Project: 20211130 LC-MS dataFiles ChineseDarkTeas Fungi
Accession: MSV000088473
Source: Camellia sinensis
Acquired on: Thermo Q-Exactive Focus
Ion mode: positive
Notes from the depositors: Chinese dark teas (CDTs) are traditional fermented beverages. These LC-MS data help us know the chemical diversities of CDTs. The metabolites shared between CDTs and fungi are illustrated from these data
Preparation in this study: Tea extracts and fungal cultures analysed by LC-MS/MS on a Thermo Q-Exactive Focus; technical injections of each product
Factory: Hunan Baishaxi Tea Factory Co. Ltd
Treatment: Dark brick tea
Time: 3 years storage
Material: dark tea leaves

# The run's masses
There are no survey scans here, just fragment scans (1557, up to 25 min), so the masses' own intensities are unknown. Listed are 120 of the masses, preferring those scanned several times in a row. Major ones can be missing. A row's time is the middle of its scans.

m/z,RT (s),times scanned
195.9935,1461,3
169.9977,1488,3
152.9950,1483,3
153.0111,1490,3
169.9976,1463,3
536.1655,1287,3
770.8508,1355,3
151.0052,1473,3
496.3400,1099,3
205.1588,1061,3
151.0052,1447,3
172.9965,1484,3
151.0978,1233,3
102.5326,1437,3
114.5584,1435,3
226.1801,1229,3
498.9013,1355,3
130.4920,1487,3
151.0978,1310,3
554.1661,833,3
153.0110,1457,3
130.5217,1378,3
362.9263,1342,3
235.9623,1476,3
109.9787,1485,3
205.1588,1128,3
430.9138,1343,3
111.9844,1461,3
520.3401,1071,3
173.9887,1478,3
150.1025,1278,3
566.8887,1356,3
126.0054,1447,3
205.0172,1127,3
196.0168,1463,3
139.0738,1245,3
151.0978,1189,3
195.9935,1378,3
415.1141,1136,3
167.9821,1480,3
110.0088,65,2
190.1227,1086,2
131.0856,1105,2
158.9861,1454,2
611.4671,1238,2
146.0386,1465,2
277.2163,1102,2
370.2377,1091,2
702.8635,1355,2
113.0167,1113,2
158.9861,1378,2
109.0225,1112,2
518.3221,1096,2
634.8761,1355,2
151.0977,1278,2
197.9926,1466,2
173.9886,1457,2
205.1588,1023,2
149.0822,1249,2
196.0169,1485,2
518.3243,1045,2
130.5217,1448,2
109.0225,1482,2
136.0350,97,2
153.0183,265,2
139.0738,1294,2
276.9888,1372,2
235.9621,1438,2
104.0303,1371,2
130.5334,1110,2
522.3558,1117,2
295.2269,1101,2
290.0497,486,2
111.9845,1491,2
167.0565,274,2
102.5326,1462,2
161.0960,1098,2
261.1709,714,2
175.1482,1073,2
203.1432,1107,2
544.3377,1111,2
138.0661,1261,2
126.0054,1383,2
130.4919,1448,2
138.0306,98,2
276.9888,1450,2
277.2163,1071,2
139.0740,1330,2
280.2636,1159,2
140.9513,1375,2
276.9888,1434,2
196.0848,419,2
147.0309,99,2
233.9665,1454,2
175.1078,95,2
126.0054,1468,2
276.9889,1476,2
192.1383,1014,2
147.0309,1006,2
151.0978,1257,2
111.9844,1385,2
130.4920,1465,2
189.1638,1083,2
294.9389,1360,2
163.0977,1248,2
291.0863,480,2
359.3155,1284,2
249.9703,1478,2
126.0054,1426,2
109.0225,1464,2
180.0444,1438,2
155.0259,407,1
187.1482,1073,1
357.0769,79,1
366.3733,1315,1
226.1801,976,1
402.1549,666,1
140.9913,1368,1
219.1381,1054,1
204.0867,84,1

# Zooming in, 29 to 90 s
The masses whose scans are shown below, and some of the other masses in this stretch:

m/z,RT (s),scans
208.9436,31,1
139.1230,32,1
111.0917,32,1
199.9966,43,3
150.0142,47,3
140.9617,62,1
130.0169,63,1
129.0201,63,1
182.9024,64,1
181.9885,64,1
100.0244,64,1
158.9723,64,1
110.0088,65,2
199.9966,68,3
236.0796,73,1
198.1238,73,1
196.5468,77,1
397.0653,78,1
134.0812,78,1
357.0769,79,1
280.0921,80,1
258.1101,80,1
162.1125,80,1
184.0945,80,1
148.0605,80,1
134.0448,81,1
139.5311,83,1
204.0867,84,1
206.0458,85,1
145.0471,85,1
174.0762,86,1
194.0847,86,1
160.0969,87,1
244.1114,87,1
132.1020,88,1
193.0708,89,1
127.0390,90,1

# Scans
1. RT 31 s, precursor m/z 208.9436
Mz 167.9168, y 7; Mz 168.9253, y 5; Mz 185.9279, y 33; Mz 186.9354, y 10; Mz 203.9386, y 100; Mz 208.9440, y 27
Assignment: Likely inorganic or metal-containing ion. Confidence 0.80.

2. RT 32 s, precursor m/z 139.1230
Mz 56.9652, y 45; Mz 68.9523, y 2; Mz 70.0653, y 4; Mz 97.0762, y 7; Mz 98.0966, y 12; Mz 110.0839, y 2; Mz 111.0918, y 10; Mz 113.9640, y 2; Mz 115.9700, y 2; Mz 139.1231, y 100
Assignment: Composition C8H15N2+; not identified further. A better scan would help confirm this.

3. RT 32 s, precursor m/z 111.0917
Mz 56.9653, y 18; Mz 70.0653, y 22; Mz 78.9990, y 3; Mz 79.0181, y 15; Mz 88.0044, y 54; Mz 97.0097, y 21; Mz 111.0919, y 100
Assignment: Best ion formula, uncertain: C6H11N2+.

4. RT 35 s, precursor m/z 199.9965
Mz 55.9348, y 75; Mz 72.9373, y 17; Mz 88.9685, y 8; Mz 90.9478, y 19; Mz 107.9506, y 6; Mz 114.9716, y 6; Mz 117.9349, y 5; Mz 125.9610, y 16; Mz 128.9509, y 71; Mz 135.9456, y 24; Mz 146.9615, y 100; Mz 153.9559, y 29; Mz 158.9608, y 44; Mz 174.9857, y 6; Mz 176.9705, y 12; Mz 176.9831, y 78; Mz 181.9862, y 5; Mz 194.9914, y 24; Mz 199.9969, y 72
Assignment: Likely inorganic or metal-containing ion. Confidence 0.80.

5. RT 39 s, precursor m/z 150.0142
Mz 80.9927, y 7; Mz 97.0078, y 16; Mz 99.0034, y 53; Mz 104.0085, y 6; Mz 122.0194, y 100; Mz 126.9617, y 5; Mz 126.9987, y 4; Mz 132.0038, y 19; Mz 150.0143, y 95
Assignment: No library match. No confident formula. Losses from the precursor: H2O to 132.0038, CO to 122.0194.

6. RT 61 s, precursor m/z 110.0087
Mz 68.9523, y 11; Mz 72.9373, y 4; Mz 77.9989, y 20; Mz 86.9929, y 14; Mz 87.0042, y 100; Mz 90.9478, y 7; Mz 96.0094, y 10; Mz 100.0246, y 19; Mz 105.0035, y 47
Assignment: Probably not a sample metabolite as such: magnesium adduct ion, MgC3H4NO2+. Confidence 0.67.

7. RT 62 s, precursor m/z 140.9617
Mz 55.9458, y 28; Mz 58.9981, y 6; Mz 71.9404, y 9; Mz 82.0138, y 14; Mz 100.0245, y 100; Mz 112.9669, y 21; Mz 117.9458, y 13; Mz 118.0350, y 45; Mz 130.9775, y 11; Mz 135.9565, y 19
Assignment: Likely inorganic or metal-containing ion. A better scan would help confirm this. Confidence 0.78.

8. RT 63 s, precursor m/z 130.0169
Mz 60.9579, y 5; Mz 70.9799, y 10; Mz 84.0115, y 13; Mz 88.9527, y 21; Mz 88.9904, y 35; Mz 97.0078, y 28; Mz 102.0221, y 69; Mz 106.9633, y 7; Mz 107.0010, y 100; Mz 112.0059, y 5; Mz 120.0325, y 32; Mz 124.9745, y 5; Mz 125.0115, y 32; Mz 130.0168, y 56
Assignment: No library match. No confident formula. Losses from the precursor: CO to 102.0221, CH2O2 to 84.0115.

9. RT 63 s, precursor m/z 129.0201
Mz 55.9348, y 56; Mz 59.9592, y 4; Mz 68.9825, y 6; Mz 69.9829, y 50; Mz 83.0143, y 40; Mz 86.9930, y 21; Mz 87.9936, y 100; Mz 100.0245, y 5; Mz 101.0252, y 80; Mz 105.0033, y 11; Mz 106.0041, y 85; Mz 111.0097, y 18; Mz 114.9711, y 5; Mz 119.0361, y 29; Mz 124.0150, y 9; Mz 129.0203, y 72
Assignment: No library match. No confident formula. Losses from the precursor: H2O to 111.0097, CO to 101.0252, CH2O2 to 83.0143.

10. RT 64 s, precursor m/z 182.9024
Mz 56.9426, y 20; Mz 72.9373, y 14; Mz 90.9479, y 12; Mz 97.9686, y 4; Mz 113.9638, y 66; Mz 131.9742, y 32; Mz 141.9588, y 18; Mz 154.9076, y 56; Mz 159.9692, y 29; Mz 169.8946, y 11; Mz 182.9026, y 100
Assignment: Likely inorganic or metal-containing ion. Confidence 0.80.

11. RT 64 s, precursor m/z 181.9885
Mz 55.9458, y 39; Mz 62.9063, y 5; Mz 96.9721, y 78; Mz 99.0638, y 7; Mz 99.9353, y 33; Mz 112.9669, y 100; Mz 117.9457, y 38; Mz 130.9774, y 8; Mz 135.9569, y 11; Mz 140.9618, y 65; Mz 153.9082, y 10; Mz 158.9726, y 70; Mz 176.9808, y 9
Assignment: Likely inorganic or metal-containing ion. Confidence 0.80.

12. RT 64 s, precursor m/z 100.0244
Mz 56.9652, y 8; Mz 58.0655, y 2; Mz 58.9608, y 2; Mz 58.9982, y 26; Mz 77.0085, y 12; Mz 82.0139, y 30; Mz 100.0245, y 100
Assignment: Probably not a sample metabolite as such: magnesium adduct ion, MgC2H6NO2+. A better scan would help confirm this. Confidence 0.86.

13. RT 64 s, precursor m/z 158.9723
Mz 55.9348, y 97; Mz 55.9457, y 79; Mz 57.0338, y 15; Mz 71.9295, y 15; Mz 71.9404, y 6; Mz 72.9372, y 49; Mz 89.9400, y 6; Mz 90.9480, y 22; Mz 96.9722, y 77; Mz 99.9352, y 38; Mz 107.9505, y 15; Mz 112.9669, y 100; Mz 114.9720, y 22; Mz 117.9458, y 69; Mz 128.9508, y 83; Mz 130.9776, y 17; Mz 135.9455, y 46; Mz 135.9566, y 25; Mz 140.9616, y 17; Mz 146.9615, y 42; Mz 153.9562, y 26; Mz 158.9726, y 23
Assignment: Likely inorganic or metal-containing ion. Confidence 0.80.

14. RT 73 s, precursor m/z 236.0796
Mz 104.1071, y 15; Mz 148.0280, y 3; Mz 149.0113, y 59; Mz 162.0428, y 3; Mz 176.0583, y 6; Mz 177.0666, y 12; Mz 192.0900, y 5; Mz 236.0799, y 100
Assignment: Tentatively Hercynine, C[N+](C)(C)C(Cc1cnc[nH]1)C(=O)[O-] (C9H15N3O2, [M+K]+). Confidence 0.64. Class: Carboxylic acids and derivatives. Another ion of the same compound would help confirm this.
Peak assignments: 236.0799 C9H15KN3O2+ precursor | 192.0900 C8H15KN3+ | 176.0583 C7H11KN3+ | 162.0428 C6H9KN3+ | 149.0113 C5H6KN2O+ | 148.0280 C5H7KN3+ | 104.1071 C5H14NO+

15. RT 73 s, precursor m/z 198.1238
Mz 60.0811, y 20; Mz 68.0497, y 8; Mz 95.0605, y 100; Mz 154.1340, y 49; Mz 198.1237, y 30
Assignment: Elutes with scan 14, and the two masses fit one molecule, C9H15N3O2, as [M+K]+ there and [M+H]+ here. [M+H]+ of C9H15N3O2, probably Hercynine, C[N+](C)(C)C(Cc1cnc[nH]1)C(=O)[O-]. Confidence 0.71. Class: Carboxylic acids and derivatives.
Ranked candidates for C9H15N3O2 [M+H]+: Hercynine, C[N+](C)(C)C(Cc1cnc[nH]1)C(=O)[O-]: 71% | none of these: 29%
Peak assignments: 198.1237 C9H16N3O2+ precursor | 154.1340 C8H16N3+ | 95.0605 C5H7N2+ | 68.0497 C4H6N+ | 60.0811 C3H10N+ protonated trimethylamine

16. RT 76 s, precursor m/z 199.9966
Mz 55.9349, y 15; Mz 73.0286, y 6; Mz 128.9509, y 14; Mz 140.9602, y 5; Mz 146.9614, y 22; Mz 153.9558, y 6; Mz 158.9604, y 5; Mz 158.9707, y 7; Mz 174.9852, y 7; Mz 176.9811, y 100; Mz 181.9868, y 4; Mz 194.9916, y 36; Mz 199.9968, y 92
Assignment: Likely inorganic or metal-containing ion. Confidence 0.80.

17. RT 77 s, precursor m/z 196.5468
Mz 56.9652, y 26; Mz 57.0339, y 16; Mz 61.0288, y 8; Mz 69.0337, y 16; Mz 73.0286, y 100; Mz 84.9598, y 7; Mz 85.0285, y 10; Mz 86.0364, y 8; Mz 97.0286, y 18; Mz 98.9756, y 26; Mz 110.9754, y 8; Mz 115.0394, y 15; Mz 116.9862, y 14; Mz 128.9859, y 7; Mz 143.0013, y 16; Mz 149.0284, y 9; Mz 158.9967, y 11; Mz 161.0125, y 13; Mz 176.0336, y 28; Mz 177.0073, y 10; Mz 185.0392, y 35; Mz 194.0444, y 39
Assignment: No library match. No confident formula.

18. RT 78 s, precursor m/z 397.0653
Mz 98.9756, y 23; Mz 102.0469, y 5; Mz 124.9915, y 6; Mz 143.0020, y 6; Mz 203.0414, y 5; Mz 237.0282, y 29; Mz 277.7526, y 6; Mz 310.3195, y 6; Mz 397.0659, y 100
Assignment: Probably not a sample metabolite as such: calcium adduct ion, CaC12H21O12+. A better scan would help confirm this. Confidence 0.76.

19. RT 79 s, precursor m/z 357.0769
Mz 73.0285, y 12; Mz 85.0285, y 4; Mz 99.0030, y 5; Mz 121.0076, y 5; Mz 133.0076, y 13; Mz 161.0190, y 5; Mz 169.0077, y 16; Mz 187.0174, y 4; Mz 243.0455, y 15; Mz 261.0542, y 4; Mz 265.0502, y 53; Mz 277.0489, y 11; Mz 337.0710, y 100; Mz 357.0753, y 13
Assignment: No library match. No confident formula. Losses from the precursor: HF to 337.0710. Small ions: 73.0285 C3H5O2+.

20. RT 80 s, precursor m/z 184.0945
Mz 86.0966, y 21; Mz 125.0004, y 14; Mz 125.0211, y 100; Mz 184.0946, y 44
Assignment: Tentatively Carnitine, C[N+](C)(C)CC(O)CC(=O)O (C7H15NO3, [M+Na]+). Confidence 0.64.
Ranked candidates for C7H16NO3 [M+Na]+: Carnitine, C[N+](C)(C)CC(O)CC(=O)O: 64% | none of these: 36%
Peak assignments: 184.0946 C7H15NNaO3+ precursor | 125.0211 C4H6NaO3+ | 86.0966 C5H12N+

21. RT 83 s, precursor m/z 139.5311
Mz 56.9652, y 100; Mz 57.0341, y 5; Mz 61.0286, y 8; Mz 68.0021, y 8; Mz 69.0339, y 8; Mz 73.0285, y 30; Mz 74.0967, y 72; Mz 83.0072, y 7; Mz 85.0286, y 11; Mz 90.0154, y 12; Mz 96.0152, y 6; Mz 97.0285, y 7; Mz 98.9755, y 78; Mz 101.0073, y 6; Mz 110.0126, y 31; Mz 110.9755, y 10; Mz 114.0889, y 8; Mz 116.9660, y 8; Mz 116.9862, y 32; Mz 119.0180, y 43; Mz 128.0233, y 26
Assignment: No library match. No confident formula.

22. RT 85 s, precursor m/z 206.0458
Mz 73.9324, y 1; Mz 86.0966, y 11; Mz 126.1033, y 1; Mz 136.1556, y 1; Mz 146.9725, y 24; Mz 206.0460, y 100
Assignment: [M+Na]+ of C5H13NO4S, probably choline sulfate, C[N+](C)(C)CCOS(=O)(=O)[O-]. Confidence 0.80. Class: Organic sulfuric acids and derivatives.
Ranked candidates for C5H13NO4S [M+Na]+: choline sulfate, C[N+](C)(C)CCOS(=O)(=O)[O-]: 80% | none of these: 20%
Peak assignments: 206.0460 C5H13NNaO4S+ precursor | 146.9725 C2H4NaO4S+ | 86.0966 C5H12N+

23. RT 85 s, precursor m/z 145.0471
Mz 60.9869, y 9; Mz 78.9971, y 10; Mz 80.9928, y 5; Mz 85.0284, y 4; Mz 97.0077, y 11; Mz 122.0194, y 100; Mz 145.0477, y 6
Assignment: Composition C4H10NaO4+; not identified further. Much of the strong signal is not assigned to this ion.

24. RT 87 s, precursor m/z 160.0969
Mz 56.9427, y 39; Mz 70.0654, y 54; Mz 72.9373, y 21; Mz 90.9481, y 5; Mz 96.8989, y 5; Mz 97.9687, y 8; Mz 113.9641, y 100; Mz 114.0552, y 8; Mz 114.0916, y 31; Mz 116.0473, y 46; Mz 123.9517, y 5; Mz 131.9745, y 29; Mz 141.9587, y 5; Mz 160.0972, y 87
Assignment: Likely formula C7H13NO3 ([M+H]+, ion C7H14NO3+).

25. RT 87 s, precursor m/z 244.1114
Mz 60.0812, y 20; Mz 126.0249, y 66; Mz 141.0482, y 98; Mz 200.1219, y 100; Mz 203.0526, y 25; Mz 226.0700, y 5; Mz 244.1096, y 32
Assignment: [M+H]+ of C10H17N3O2S, probably S-methyl-ergothioneine, CSc1ncc(CC(C(=O)[O-])[N+](C)(C)C)[nH]1. Confidence 0.80. Class: Carboxylic acids and derivatives.
Ranked candidates for C10H17N3O2S [M+H]+: S-methyl-ergothioneine, CSc1ncc(CC(C(=O)[O-])[N+](C)(C)C)[nH]1: 80% | none of these: 20%
Peak assignments: 244.1096 C10H18N3O2S+ precursor | 200.1219 C9H18N3S+ | 141.0482 C6H9N2S+ | 126.0249 C5H6N2S+• | 60.0812 C3H10N+ protonated trimethylamine

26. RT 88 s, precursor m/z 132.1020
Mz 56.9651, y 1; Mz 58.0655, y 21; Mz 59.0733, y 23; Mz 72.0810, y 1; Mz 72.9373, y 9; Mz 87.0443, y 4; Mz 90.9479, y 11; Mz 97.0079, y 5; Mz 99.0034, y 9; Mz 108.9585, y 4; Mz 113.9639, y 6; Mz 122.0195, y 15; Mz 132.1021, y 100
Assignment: Composition C6H14NO2+; not identified further. A better scan would help confirm this.

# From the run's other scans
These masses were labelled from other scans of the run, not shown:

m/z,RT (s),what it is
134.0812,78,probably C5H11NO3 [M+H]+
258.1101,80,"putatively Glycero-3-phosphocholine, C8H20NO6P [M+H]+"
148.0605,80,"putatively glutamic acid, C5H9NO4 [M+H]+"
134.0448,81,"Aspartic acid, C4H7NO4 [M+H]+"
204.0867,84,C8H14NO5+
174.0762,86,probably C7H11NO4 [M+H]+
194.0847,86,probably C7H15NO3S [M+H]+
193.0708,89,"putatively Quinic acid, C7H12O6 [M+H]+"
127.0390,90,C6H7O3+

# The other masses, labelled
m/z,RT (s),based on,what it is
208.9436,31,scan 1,probably an inorganic or metal-containing ion
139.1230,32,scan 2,probably C8H15N2+
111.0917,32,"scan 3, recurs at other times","tentatively C6H11N2+ (perhaps background, or a peak's tail)"
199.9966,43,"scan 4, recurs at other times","probably an inorganic or metal-containing ion (perhaps background, or a peak's tail)"
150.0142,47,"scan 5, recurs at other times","not assigned (perhaps background, or a peak's tail)"
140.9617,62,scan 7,probably an inorganic or metal-containing ion
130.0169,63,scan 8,not assigned
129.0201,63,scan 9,not assigned
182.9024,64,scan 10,probably an inorganic or metal-containing ion
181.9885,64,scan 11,probably an inorganic or metal-containing ion
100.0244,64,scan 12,probably a magnesium adduct ion
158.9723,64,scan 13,probably an inorganic or metal-containing ion
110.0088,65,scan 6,probably a magnesium adduct ion
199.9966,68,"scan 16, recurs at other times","probably an inorganic or metal-containing ion (perhaps background, or a peak's tail)"
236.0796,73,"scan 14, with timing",probably [M+K]+ of the molecule that gives 198.1238 (likely Hercynine)
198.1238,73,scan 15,"likely Hercynine, C9H15N3O2 [M+H]+"
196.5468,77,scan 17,not assigned
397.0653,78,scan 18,probably a calcium adduct ion
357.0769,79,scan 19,not assigned
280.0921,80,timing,probably [M+Na]+ of the molecule that gives 258.1101 (putatively Glycero-3-phosphocholine)
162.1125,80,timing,probably [M+H]+ of the molecule that gives 184.0945 (tentatively Carnitine)
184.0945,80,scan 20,"tentatively Carnitine, C7H15NO3 [M+Na]+"
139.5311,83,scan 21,not assigned
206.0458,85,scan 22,"likely choline sulfate, C5H13NO4S [M+Na]+"
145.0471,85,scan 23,probably C4H10NaO4+ (the spectrum may be mixed)
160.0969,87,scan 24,probably C7H13NO3 [M+H]+
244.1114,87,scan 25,"likely S-methyl-ergothioneine, C10H17N3O2S [M+H]+"
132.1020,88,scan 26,probably C6H14NO2+

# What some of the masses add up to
- At 73 s, 2 masses probably come from one molecule, likely Hercynine (C9H15N3O2): 198.1238 [M+H]+ and 236.0796 [M+K]+.
- At 80 s, 2 masses probably come from one molecule, putatively Glycero-3-phosphocholine (C8H20NO6P): 258.1101 [M+H]+ and 280.0921 [M+Na]+.
- At 80 s, 2 masses probably come from one molecule, tentatively Carnitine (C7H15NO3): 184.0945 [M+Na]+ and 162.1125 [M+H]+.